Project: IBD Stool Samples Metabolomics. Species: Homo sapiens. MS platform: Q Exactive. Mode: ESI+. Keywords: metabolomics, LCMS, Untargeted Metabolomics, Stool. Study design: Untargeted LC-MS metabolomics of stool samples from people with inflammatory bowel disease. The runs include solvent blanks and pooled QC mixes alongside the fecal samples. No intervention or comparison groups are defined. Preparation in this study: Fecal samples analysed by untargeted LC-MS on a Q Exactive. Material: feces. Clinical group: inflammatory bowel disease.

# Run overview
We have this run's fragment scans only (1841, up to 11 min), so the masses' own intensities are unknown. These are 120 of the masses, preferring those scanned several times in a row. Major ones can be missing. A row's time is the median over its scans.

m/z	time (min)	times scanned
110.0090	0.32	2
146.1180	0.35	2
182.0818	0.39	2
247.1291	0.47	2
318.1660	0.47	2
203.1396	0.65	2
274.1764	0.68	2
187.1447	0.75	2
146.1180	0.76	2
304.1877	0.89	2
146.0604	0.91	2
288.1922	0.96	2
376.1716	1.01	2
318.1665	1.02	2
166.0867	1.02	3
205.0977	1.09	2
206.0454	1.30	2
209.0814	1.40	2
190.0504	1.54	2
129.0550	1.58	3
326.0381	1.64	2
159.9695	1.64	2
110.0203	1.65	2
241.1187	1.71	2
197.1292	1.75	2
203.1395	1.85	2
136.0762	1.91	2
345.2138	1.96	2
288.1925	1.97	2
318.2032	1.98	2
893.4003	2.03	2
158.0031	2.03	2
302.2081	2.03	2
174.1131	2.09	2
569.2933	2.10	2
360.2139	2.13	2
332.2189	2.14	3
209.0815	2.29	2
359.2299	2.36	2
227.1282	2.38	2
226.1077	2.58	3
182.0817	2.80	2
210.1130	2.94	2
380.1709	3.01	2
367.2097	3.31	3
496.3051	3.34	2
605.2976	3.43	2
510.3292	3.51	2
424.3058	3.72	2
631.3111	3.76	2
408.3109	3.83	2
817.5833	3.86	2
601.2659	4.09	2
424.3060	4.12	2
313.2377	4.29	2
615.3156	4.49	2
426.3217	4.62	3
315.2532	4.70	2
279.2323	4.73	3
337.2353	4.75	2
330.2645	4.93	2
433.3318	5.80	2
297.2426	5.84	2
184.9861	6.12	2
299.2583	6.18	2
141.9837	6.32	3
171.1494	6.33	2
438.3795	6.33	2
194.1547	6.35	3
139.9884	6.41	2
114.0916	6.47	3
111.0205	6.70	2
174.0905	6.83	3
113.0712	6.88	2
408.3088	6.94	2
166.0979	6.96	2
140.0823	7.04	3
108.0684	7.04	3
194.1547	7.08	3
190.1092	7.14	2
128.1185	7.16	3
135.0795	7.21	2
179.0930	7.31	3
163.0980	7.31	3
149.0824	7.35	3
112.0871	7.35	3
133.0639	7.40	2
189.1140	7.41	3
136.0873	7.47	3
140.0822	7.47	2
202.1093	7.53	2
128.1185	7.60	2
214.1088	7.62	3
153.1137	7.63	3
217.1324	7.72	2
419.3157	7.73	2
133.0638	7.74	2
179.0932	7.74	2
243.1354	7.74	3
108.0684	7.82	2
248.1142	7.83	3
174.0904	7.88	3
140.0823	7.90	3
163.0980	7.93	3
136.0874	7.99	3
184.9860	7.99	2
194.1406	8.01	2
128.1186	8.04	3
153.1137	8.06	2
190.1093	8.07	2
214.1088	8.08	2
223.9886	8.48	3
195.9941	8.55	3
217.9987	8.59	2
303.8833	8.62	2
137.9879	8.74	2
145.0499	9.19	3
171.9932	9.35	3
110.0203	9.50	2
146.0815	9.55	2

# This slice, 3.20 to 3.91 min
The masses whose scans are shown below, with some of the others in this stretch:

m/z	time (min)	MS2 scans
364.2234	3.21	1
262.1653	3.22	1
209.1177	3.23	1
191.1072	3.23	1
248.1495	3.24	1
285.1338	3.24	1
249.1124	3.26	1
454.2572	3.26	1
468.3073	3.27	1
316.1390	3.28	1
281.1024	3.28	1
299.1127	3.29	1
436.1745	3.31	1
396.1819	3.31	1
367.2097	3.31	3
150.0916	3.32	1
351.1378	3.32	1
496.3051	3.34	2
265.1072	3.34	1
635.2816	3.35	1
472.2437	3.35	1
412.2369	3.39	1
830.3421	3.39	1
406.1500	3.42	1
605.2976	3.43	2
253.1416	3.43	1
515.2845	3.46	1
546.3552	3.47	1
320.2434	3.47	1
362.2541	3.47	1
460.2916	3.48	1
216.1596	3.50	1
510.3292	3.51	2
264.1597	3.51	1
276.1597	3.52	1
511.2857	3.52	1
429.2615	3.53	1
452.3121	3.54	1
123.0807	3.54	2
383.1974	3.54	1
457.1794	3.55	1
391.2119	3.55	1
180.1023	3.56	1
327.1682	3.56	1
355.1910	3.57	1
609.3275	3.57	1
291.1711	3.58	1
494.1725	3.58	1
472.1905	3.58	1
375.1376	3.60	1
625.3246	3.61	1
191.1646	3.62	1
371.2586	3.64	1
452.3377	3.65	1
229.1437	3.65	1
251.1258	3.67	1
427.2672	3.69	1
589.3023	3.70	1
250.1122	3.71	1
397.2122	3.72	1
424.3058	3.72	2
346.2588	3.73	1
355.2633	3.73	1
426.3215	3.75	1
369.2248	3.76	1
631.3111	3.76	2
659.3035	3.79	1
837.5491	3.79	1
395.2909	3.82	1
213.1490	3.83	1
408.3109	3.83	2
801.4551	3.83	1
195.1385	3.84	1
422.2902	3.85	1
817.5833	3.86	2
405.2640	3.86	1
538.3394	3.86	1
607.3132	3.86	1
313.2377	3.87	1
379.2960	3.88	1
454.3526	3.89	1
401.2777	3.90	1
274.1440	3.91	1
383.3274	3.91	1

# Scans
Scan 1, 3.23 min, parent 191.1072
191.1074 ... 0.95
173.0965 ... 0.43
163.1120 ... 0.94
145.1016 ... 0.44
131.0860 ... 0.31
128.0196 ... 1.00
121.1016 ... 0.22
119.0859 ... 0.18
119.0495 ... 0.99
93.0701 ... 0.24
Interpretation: Ion formula C12H15O2+; adduct and structure open. May be an in-source fragment. Confidence 0.98.
Assigned peaks:
- 93.0701 C7H9+ loss of C5H6O2
- 119.0495 C8H7O+ loss of C4H8O
- 119.0859 C9H11+ loss of C3H4O2
- 121.1016 C9H13+ loss of C3H2O2
- 131.0860 C10H11+ loss of C2H4O2
- 145.1016 C11H13+ loss of CH2O2
- 163.1120 C11H15O+ loss of CO
- 173.0965 C12H13O+ loss of H2O
- 191.1074 C12H15O2+ (precursor)

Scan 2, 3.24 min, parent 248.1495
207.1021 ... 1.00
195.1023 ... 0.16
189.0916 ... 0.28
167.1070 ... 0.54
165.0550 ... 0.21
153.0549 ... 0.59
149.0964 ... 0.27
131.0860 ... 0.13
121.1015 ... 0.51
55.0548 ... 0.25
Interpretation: Ion formula probably C11H22NO5+. This spectrum alone may not be enough to confirm it. Confidence 0.75.
Assigned peaks:
- 55.0548 C4H7+
- 121.1015 C9H13+
- 131.0860 C10H11+
- 149.0964 C10H13O+
- 153.0549 C8H9O3+
- 167.1070 C10H15O2+
- 195.1023 C11H15O3+ loss of 2 H2O + NH3

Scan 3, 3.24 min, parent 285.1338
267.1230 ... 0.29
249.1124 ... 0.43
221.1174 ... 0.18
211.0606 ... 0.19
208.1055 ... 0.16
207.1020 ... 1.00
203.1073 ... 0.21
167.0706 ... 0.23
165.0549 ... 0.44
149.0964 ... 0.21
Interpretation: Ion C14H21O6+, likely [M+H]+ of C14H20O6; structure open. Confidence 0.97.
Possible structures for C14H20O6 [M+H]+ (probability):
- 0.21 Cc1c(CCCC(C)O)oc(CCC(=O)O)c1C(=O)O
- 0.79 something else
Assigned peaks:
- 149.0964 C10H13O+
- 165.0549 C9H9O3+
- 167.0706 C9H11O3+
- 203.1073 C13H15O2+
- 207.1020 C12H15O3+ loss of C2H6O3
- 211.0606 C10H11O5+ loss of C4H10O
- 221.1174 C13H17O3+ loss of CH2O2 + H2O
- 249.1124 C14H17O4+ loss of 2 H2O
- 267.1230 C14H19O5+ loss of H2O

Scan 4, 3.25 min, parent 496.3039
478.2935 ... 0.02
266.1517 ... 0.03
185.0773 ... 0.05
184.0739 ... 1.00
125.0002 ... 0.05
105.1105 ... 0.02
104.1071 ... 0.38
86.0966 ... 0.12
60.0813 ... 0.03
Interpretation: Lipid PC 15:0 (C23H46NO8P, [M+H]+); chains and positions are not fixed. Confidence 0.94.
Assigned peaks:
- 86.0966 C5H12N+
- 104.1071 C5H14NO+
- 125.0002 C2H6O4P+
- 184.0739 C5H15NO4P+

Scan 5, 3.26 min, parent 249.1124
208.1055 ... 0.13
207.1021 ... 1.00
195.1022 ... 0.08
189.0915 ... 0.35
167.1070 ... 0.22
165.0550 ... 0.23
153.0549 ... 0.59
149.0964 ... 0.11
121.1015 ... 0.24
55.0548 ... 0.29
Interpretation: Elutes with scan 3, and together they fit one molecule, C14H20O6, as [M+H]+ there and [M+H-2H2O]+ here. That would make the ion C14H17O4+.
Assigned peaks:
- 55.0548 C4H7+
- 121.1015 C9H13+
- 149.0964 C10H13O+
- 153.0549 C8H9O3+ loss of C6H8O
- 165.0550 C9H9O3+ loss of C5H8O
- 167.1070 C10H15O2+ loss of C4H2O2
- 189.0915 C12H13O2+ loss of C2H4O2
- 195.1022 C11H15O3+ loss of C3H2O
- 207.1021 C12H15O3+ loss of C2H2O

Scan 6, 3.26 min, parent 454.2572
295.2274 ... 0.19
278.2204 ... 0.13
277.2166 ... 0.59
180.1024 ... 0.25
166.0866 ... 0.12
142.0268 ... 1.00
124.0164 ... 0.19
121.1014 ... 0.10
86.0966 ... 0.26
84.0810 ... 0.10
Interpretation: Ion formula probably C25H37NNaO5+. Another ion of the same compound would help confirm this. Confidence 0.73.
Assigned peaks:
- 84.0810 C5H10N+
- 86.0966 C5H12N+
- 121.1014 C9H13+
- 142.0268 C7H5NNaO+
- 166.0866 C9H12NO2+
- 180.1024 C10H14NO2+
- 277.2166 C18H29O2+
- 295.2274 C18H31O3+

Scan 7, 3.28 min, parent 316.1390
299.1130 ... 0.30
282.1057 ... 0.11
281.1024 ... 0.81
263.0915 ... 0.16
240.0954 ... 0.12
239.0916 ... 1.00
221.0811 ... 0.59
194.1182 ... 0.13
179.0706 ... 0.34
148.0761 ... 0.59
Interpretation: Ion formula C14H22NO7+; adduct and structure open. Confidence 1.00.
Assigned peaks:
- 179.0706 C10H11O3+
- 194.1182 C11H16NO2+
- 221.0811 C12H13O4+
- 239.0916 C12H15O5+ loss of C2H7NO2
- 263.0915 C14H15O5+ loss of 2 H2O + NH3
- 281.1024 C14H17O6+ loss of H2O + NH3
- 299.1130 C14H19O7+ loss of NH3

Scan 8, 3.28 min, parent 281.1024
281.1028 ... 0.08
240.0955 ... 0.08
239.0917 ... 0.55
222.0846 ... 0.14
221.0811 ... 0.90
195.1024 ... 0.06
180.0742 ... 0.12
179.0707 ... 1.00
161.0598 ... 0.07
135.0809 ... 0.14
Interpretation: Ion formula C14H17O6+; adduct and structure open. Confidence 1.00.
Assigned peaks:
- 135.0809 C9H11O+
- 161.0598 C10H9O2+
- 179.0707 C10H11O3+
- 195.1024 C11H15O3+ loss of C3H2O3
- 221.0811 C12H13O4+ loss of C2H4O2
- 239.0917 C12H15O5+ loss of C2H2O
- 281.1028 C14H17O6+ (precursor)

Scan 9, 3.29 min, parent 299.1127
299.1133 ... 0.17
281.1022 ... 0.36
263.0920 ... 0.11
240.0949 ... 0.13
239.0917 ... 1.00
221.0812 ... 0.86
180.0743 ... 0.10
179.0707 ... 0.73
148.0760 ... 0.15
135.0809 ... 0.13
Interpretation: Ion formula C14H19O7+; adduct and structure open. Confidence 0.99.
Assigned peaks:
- 135.0809 C9H11O+
- 179.0707 C10H11O3+
- 221.0812 C12H13O4+ loss of C2H6O3
- 239.0917 C12H15O5+ loss of C2H4O2
- 263.0920 C14H15O5+ loss of 2 H2O
- 281.1022 C14H17O6+ loss of H2O
- 299.1133 C14H19O7+ (precursor)

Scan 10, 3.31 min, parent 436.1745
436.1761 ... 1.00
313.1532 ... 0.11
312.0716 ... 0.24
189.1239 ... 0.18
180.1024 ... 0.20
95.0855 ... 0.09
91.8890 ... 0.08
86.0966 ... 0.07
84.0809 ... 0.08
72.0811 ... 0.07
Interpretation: Small ions: 95.0855 C7H11+, 86.0966 C5H12N+, 84.0809 C5H10N+, 72.0811 C4H10N+.

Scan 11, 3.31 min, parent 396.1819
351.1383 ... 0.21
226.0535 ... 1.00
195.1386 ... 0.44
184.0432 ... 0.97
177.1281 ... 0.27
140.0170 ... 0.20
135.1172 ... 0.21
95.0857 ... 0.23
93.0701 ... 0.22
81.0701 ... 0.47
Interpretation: Small ions: 135.1172 C10H15+, 95.0857 C7H11+, 93.0701 C7H9+, 81.0701 C6H9+. Tentative formulas, best first: C18H31NNaO5S+, score 0.16.

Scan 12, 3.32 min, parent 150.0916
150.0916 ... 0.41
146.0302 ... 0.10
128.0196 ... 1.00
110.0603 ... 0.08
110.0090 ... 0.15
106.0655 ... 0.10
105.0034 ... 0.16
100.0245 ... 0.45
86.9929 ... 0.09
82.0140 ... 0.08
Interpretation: Ion formula C9H12NO+; adduct and structure open. May be an in-source fragment. Some main peaks are unassigned, so the spectrum may be mixed.

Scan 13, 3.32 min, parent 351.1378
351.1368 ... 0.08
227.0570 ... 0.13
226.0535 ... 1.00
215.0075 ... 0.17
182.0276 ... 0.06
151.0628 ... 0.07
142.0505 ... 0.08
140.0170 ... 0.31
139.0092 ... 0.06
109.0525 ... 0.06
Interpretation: Tentative formulas, best first: C17H23N2O4S+, score 0.56. The first would be C17H22N2O4S as [M+H]+. If C17H23N2O4S+: assigned product ions: 226.0535 C10H12NO3S+, 182.0276 C8H8NO2S+, 142.0505 C6H8NO3+, 140.0170 C6H6NOS+.

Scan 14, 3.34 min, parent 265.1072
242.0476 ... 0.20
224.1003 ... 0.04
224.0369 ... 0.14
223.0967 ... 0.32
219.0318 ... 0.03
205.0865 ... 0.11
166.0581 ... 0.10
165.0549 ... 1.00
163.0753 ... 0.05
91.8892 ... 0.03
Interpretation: Ion C14H17O5+, likely [M+H]+ of C14H16O5; structure open. Confidence 0.72.
Assigned peaks:
- 163.0753 C10H11O2+
- 165.0549 C9H9O3+
- 205.0865 C12H13O3+ loss of C2H4O2
- 223.0967 C12H15O4+ loss of C2H2O

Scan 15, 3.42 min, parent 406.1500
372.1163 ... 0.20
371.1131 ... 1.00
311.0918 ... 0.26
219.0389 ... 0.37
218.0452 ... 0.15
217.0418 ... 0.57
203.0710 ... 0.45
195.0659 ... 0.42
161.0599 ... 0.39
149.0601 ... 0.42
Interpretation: Ion C20H24NO8+, likely [M+NH4]+ of C20H20O8; structure open. Confidence 0.97.
Assigned peaks:
- 149.0601 C9H9O2+
- 161.0599 C10H9O2+
- 195.0659 C10H11O4+
- 203.0710 C12H11O3+
- 311.0918 C18H15O5+
- 371.1131 C20H19O7+ loss of H2O + NH3

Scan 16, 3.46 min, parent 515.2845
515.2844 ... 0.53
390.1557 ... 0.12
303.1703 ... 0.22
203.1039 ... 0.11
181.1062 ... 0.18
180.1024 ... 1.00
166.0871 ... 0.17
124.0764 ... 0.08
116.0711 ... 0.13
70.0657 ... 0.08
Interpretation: Small ions: 166.0871 C9H12NO2+, 124.0764 C7H10NO+, 116.0711 C5H10NO2+, 70.0657 C4H8N+.

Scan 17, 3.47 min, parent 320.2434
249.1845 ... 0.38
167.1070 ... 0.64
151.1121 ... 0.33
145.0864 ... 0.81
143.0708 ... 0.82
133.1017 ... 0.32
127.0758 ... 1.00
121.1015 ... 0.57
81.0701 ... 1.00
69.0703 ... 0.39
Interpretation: Tentatively the lipid FA 16:1;O3 (C16H30O5, [M+NH4]+). Confidence 0.77.
Assigned peaks:
- 69.0703 C5H9+
- 81.0701 C6H9+
- 121.1015 C9H13+
- 127.0758 C7H11O2+
- 133.1017 C10H13+
- 143.0708 C7H11O3+
- 145.0864 C7H13O3+
- 151.1121 C10H15O+
- 167.1070 C10H15O2+
- 249.1845 C16H25O2+

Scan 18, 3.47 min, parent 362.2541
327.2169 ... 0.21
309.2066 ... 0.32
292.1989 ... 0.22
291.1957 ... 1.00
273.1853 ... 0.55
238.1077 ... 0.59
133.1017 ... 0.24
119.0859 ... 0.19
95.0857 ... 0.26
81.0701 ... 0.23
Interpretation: Ion formula probably C18H36NO6+. Confidence 0.77.
Possible structures for C18H32O6 [M+NH4]+ (probability):
- 0.10 delta14-10-PhytoF, CCC(O)C=CC1OC(C(O)CCCCCCCC(=O)O)CC1O
- 0.05 delta14-9-PhytoF, CCC(O)C=CC(O)C1CC(O)C(CCCCCCCC(=O)O)O1
- 0.03 FA 18:2+4O, CCC(O)C1CC(O)C(C=CC(O)CCCCCCCC(=O)O)O1
- 0.82 something else
Assigned peaks:
- 81.0701 C6H9+
- 95.0857 C7H11+
- 119.0859 C9H11+
- 133.1017 C10H13+
- 273.1853 C18H25O2+
- 291.1957 C18H27O3+
- 309.2066 C18H29O4+ loss of 2 H2O + NH3
- 327.2169 C18H31O5+ loss of H2O + NH3

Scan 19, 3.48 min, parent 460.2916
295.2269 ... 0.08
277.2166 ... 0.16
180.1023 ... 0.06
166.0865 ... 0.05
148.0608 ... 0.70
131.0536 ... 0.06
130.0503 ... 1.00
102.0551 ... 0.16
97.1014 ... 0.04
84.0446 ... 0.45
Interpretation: Ion C23H42NO8+, likely [M+H]+ of C23H41NO8; structure open. Confidence 0.94. Class: Carboxylic acids and derivatives.
Assigned peaks:
- 84.0446 C4H6NO+
- 97.1014 C7H13+
- 102.0551 C4H8NO2+
- 130.0503 C5H8NO3+
- 148.0608 C5H10NO4+
- 166.0865 C9H12NO2+
- 180.1023 C10H14NO2+
- 277.2166 C18H29O2+
- 295.2269 C18H31O3+

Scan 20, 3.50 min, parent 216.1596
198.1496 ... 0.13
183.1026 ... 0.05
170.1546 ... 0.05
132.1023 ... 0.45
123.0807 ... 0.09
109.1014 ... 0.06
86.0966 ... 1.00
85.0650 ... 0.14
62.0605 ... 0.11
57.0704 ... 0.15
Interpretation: Ion C11H22NO3+, likely [M+H]+ of C11H21NO3; structure open. Confidence 0.98. Class: Carboxylic acids and derivatives.
Assigned peaks:
- 57.0704 C4H9+
- 62.0605 C2H8NO+
- 85.0650 C5H9O+
- 86.0966 C5H12N+
- 109.1014 C8H13+
- 123.0807 C8H11O+
- 132.1023 C6H14NO2+ loss of C5H8O
- 170.1546 C10H20NO+ loss of CH2O2
- 198.1496 C11H20NO2+ loss of H2O

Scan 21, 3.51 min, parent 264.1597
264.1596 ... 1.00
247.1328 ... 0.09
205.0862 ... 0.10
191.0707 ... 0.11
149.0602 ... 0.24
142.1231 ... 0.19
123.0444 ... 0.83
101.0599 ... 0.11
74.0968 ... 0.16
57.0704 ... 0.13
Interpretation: Ion formula C15H22NO3+; adduct and structure open. Confidence 1.00.
Assigned peaks:
- 57.0704 C4H9+
- 74.0968 C4H12N+
- 101.0599 C5H9O2+
- 123.0444 C7H7O2+
- 142.1231 C8H16NO+
- 149.0602 C9H9O2+
- 191.0707 C11H11O3+ loss of C4H11N
- 205.0862 C12H13O3+ loss of C3H9N
- 247.1328 C15H19O3+ loss of NH3
- 264.1596 C15H22NO3+ (precursor)

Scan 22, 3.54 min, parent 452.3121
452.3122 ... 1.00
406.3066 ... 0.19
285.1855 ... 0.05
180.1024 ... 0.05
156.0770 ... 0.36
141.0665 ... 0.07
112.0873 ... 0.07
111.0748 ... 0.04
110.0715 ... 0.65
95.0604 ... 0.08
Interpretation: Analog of FA 18:2 amide of histidine; mass difference +34.0055, +H2O2. Ion C24H42N3O5+, neutral C24H41N3O5. The formula is firmer than the structure.
Assigned peaks:
- 95.0604 C5H7N2+
- 110.0715 C5H8N3+
- 112.0873 C5H10N3+
- 156.0770 C6H10N3O2+
- 406.3066 C23H40N3O3+ loss of CH2O2
- 452.3122 C24H42N3O5+ (precursor)

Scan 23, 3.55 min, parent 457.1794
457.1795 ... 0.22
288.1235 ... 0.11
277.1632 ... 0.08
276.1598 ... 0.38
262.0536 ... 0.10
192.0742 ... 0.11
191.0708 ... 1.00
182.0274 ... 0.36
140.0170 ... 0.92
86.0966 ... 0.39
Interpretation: Tentative formulas, best first: C24H29N2O5S+, score 0.88. The first would be C24H28N2O5S as [M+H]+. If C24H29N2O5S+: peaks explained: 288.1235 C16H18NO4+, 276.1598 C16H22NO3+, 262.0536 C13H12NO3S+, 191.0708 C11H11O3+, 182.0274 C8H8NO2S+, 140.0170 C6H6NOS+, 86.0966 C5H12N+.

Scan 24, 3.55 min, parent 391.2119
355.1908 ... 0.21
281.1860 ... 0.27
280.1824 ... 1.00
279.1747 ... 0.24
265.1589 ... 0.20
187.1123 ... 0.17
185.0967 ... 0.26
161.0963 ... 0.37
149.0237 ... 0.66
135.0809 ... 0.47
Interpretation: Ion formula C22H31O6+; adduct and structure open. Confidence 1.00. Class: Steroids and steroid derivatives.
Assigned peaks:
- 135.0809 C9H11O+
- 149.0237 C8H5O3+
- 161.0963 C11H13O+
- 185.0967 C13H13O+
- 187.1123 C13H15O+
- 265.1589 C19H21O+
- 279.1747 C20H23O+
- 280.1824 C20H24O+•
- 355.1908 C22H27O4+ loss of 2 H2O

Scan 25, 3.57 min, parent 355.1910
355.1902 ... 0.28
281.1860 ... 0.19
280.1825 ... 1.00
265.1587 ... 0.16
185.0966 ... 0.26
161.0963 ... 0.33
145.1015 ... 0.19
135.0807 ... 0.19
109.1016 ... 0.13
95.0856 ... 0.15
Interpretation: Ion formula probably C22H27O4+. Confidence 0.80.
Assigned peaks:
- 95.0856 C7H11+
- 109.1016 C8H13+
- 135.0807 C9H11O+
- 145.1015 C11H13+
- 161.0963 C11H13O+
- 185.0966 C13H13O+
- 265.1587 C19H21O+ loss of C3H6O3
- 280.1825 C20H24O+•
- 355.1902 C22H27O4+ (precursor)

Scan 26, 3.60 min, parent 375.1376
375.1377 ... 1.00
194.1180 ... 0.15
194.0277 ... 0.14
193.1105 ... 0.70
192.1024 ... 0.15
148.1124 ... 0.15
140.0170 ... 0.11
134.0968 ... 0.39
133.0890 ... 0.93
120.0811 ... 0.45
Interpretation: Ion formula probably C19H23N2O4S+. Confidence 0.53.
Assigned peaks:
- 120.0811 C8H10N+
- 133.0890 C9H11N+•
- 134.0968 C9H12N+
- 140.0170 C6H6NOS+
- 148.1124 C10H14N+
- 192.1024 C11H14NO2+
- 193.1105 C11H15NO2+•
- 194.0277 C9H8NO2S+
- 194.1180 C11H16NO2+
- 375.1377 C19H23N2O4S+ (precursor)

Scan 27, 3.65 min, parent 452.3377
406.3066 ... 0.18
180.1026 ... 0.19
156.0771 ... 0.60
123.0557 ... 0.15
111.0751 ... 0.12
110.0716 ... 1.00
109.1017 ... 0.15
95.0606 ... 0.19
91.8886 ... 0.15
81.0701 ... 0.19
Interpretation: Ion formula probably C26H46NO5+.

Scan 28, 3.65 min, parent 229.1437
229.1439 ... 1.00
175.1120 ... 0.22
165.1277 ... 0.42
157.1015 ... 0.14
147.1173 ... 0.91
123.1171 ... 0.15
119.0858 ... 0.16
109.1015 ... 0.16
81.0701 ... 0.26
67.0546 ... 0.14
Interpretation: [M+H]+ of C12H20O4. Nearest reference: FA 12:2;O2; the fit is partial. Compound class: fatty acid.
Assigned peaks:
- 67.0546 C5H7+
- 81.0701 C6H9+
- 109.1015 C8H13+
- 119.0858 C9H11+
- 123.1171 C9H15+
- 147.1173 C11H15+
- 157.1015 C12H13+
- 165.1277 C11H17O+ loss of CH2O2 + H2O
- 175.1120 C12H15O+ loss of 3 H2O
- 229.1439 C12H21O4+ (precursor)

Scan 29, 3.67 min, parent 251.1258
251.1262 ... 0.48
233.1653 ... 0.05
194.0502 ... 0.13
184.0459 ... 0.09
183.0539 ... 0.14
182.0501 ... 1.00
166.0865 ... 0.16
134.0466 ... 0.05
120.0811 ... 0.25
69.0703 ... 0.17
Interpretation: Elutes with scan 28, and together they fit one molecule, C12H20O4, as [M+H]+ there and [M+Na]+ here. From this scan alone: Small ions: 120.0811 C8H10N+, 69.0703 C5H9+.

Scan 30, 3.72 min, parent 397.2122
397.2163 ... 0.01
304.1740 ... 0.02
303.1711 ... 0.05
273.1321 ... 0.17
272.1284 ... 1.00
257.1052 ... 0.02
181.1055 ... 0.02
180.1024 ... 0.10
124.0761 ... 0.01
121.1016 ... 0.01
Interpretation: Ion formula C23H29N2O4+; adduct and structure open. Confidence 0.97.
Assigned peaks:
- 180.1024 C10H14NO2+
- 272.1284 C16H18NO3+
- 303.1711 C17H23N2O3+ loss of C6H6O
- 397.2163 C23H29N2O4+ (precursor)

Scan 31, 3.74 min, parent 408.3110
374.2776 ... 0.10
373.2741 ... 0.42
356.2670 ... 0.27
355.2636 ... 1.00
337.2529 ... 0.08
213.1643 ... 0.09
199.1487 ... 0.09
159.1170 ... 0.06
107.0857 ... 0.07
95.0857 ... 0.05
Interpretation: [M+NH4]+ of C24H38O4; a weak lead is 7alpha-hydroxy-3-oxo-5beta-cholan-24-oate, CC(CCC(=O)O)C1CCC2C3C(O)CC4CC(=O)CCC4(C)C3CCC12C or something close to it. Confidence 0.69. Class: Steroids and steroid derivatives.
Assigned peaks:
- 95.0857 C7H11+
- 107.0857 C8H11+
- 159.1170 C12H15+
- 199.1487 C15H19+
- 213.1643 C16H21+
- 337.2529 C24H33O+
- 355.2636 C24H35O2+ loss of 2 H2O + NH3
- 373.2741 C24H37O3+ loss of H2O + NH3

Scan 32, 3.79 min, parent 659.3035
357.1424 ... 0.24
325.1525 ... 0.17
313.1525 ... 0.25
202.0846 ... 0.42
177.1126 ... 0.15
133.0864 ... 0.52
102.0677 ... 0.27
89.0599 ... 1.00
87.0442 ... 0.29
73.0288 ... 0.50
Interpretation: Small ions: 133.0864 C6H13O3+, 89.0599 C4H9O2+, 87.0442 C4H7O2+, 73.0288 C3H5O2+.

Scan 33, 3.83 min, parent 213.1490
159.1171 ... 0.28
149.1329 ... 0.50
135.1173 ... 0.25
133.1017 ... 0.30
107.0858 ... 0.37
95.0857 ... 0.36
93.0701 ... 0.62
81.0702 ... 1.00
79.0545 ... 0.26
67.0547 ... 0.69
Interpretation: Ion formula C12H21O3+; adduct and structure open. Confidence 1.00.
Assigned peaks:
- 67.0547 C5H7+
- 79.0545 C6H7+
- 81.0702 C6H9+
- 93.0701 C7H9+
- 95.0857 C7H11+
- 107.0858 C8H11+
- 133.1017 C10H13+
- 135.1173 C10H15+ loss of C2H6O3
- 149.1329 C11H17+ loss of CH2O2 + H2O
- 159.1171 C12H15+ loss of 3 H2O

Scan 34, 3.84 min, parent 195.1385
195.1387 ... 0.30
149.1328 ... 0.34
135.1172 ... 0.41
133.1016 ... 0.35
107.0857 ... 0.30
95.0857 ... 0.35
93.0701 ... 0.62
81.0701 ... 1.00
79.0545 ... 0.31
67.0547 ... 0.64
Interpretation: Ion formula C12H19O2+; adduct and structure open. Confidence 1.00.
Assigned peaks:
- 67.0547 C5H7+
- 79.0545 C6H7+
- 81.0701 C6H9+
- 93.0701 C7H9+
- 95.0857 C7H11+
- 107.0857 C8H11+ loss of C4H8O2
- 133.1016 C10H13+ loss of C2H6O2
- 135.1172 C10H15+ loss of C2H4O2
- 149.1328 C11H17+ loss of CH2O2
- 195.1387 C12H19O2+ (precursor)

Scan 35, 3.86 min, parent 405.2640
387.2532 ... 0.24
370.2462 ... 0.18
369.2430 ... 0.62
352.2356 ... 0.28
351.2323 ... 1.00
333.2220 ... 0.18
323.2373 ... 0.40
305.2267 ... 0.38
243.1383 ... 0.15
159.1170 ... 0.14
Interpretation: Level 3: C24H36O5 | [M+H]+ | 3a-7,12-diketo-cholanic-acid or isomer | C(C)(CCC(=O)O)C1CCC2C3C(=O)CC4CC(O)CCC4(C)C3CC(=O)C12C. Belongs to Lipids and lipid-like molecules > Steroids and steroid derivatives.
Assigned peaks:
- 159.1170 C12H15+
- 243.1383 C16H19O2+
- 305.2267 C23H29+
- 323.2373 C23H31O+
- 333.2220 C24H29O+
- 351.2323 C24H31O2+ loss of 3 H2O
- 369.2430 C24H33O3+ loss of 2 H2O
- 387.2532 C24H35O4+ loss of H2O

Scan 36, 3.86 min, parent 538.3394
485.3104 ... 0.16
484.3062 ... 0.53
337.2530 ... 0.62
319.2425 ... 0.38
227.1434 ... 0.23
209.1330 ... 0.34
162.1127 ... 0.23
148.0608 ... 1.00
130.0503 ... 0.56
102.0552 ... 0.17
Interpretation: [M+H]+ of Glu-CA (C29H47NO8); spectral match. C1CC(C(C)CCC(=O)NC(CCC(=O)O)C(=O)O)C2(C)C(O)CC3C(C(O)CC4CC(O)CCC43C)C12.
Assigned peaks:
- 102.0552 C4H8NO2+
- 130.0503 C5H8NO3+
- 148.0608 C5H10NO4+
- 209.1330 C16H17+
- 227.1434 C16H19O+
- 484.3062 C29H42NO5+ loss of 3 H2O

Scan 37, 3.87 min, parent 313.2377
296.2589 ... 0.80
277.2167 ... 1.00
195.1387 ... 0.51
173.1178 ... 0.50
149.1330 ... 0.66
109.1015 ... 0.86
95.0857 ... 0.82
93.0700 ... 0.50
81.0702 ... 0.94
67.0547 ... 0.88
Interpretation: Ion formula C18H33O4+; adduct and structure open. Confidence 1.00.
Assigned peaks:
- 67.0547 C5H7+
- 81.0702 C6H9+
- 93.0700 C7H9+
- 95.0857 C7H11+
- 109.1015 C8H13+
- 149.1330 C11H17+
- 173.1178 C9H17O3+
- 195.1387 C12H19O2+
- 277.2167 C18H29O2+ loss of 2 H2O

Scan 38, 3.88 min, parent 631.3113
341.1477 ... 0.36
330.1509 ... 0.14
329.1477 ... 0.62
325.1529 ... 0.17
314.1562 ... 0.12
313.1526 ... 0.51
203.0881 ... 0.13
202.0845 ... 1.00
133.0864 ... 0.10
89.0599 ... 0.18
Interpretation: Ion C33H44N4NaO7+, likely [M+Na]+ of C33H44N4O7; structure open. Confidence 0.94. Class: Tetrapyrroles and derivatives.
Possible structures for C33H44N4O7 [M+Na]+ (probability):
- 0.14 CCC1=C(C)C(Cc2[nH]c(Cc3[nH]c(CC4NC(=O)C(C)=C4CCO)c(C)c3CCC(=O)O)c(CCC(=O)O)c2C)NC1=O
- 0.03 CCC1=C(C)C(O)(Cc2[nH]c(Cc3[nH]c(CC4NC(=O)C(C)=C4CC)c(C)c3CCC(=O)O)c(CCC(=O)O)c2C)NC1=O
- 0.83 something else
Assigned peaks:
- 202.0845 C10H13NNaO2+
- 313.1526 C16H22N2NaO3+
- 325.1529 C17H22N2NaO3+
- 329.1477 C16H22N2NaO4+
- 341.1477 C17H22N2NaO4+

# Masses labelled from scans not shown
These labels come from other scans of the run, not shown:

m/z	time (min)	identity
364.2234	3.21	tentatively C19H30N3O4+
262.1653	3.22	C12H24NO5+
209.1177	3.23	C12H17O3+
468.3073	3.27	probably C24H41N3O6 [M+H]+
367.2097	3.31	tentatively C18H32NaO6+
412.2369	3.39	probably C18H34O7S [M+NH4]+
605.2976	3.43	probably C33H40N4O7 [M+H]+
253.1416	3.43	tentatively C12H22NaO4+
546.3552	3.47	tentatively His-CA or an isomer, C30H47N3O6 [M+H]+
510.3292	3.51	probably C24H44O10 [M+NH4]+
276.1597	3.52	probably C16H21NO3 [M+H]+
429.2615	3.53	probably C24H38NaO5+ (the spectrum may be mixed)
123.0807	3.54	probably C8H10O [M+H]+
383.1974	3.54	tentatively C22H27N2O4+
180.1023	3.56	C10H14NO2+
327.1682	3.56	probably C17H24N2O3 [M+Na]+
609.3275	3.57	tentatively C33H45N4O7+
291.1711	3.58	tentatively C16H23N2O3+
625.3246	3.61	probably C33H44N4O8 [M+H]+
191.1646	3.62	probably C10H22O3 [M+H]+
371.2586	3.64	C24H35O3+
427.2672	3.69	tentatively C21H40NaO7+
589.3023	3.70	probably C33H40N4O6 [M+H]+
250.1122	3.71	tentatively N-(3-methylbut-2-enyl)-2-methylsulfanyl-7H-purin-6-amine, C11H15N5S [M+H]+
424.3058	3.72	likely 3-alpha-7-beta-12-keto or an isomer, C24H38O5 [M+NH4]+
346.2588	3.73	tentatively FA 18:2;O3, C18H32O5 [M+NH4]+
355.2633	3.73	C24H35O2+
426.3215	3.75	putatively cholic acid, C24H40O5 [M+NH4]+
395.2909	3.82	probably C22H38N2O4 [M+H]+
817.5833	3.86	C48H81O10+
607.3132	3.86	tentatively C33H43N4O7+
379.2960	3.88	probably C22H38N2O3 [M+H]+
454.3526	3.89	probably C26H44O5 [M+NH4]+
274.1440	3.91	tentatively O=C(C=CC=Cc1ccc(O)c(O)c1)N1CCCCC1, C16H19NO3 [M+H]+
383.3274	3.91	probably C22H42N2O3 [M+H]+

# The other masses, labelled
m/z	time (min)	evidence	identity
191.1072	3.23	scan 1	C12H15O2+
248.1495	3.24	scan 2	tentatively C11H22NO5+
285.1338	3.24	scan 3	probably C14H20O6 [M+H]+
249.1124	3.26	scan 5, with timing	probably [M+H-2H2O]+ of the molecule that gives 285.1338 (C14H20O6)
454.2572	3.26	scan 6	tentatively C25H37NNaO5+
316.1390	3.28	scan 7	C14H22NO7+
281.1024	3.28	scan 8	C14H17O6+
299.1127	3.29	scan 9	C14H19O7+
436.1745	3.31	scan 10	unassigned
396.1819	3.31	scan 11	unassigned
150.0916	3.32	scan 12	probably C9H12NO+ (the spectrum may be mixed)
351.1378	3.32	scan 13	unassigned
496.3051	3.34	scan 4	PC 15:0, C23H46NO8P [M+H]+
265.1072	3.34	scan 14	probably C14H16O5 [M+H]+
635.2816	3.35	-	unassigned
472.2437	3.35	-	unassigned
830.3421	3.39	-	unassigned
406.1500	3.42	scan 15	probably C20H20O8 [M+NH4]+
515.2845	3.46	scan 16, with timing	probably [M+Na]+ of the molecule that gives 510.3292 (C24H44O10)
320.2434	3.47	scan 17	tentatively FA 16:1;O3, C16H30O5 [M+NH4]+
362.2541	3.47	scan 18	tentatively C18H36NO6+
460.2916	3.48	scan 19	probably C23H41NO8 [M+H]+
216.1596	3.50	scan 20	probably C11H21NO3 [M+H]+
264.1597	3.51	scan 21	C15H22NO3+
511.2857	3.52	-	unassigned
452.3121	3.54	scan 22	C24H42N3O5+
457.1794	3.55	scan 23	unassigned
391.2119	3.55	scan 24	C22H31O6+
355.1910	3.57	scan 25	tentatively C22H27O4+
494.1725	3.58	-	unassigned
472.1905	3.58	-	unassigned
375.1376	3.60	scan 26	tentatively C19H23N2O4S+
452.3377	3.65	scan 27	tentatively C26H46NO5+
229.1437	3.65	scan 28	tentatively FA 12:2;O2 or an isomer, C12H20O4 [M+H]+
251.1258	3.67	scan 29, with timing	probably [M+Na]+ of the molecule that gives 229.1437 (tentatively FA 12:2;O2 or an isomer)
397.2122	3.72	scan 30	C23H29N2O4+
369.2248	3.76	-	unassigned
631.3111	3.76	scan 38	probably C33H44N4O7 [M+Na]+
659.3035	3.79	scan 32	unassigned
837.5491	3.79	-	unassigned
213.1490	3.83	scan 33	C12H21O3+
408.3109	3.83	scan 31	tentatively 7alpha-hydroxy-3-oxo-5beta-cholan-24-oate or an isomer, C24H38O4 [M+NH4]+
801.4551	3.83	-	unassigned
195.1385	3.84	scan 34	C12H19O2+
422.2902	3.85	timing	probably [M+NH4]+ of the molecule that gives 405.2640 (tentatively 3a-7,12-diketo-cholanic-acid or an isomer)
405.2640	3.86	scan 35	tentatively 3a-7,12-diketo-cholanic-acid or an isomer, C24H36O5 [M+H]+
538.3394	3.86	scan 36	putatively Glu-CA, C29H47NO8 [M+H]+
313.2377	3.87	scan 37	C18H33O4+
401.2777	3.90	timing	probably [M+Na]+ of the molecule that gives 379.2960 (C22H38N2O3)

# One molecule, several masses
- At 3.24 min, 2 masses probably come from one molecule, C14H20O6: 285.1338 [M+H]+ and 249.1124 [M+H-2H2O]+.
- At 3.51 min, 2 masses probably come from one molecule, C24H44O10: 510.3292 [M+NH4]+ and 515.2845 [M+Na]+.
- At 3.65 min, 2 masses probably come from one molecule, tentatively FA 12:2;O2 or an isomer (C12H20O4): 229.1437 [M+H]+ and 251.1258 [M+Na]+.
- At 3.86 min, 2 masses probably come from one molecule, tentatively 3a-7,12-diketo-cholanic-acid or an isomer (C24H36O5): 405.2640 [M+H]+ and 422.2902 [M+NH4]+.
- At 3.88 min, 2 masses probably come from one molecule, C22H38N2O3: 379.2960 [M+H]+ and 401.2777 [M+Na]+.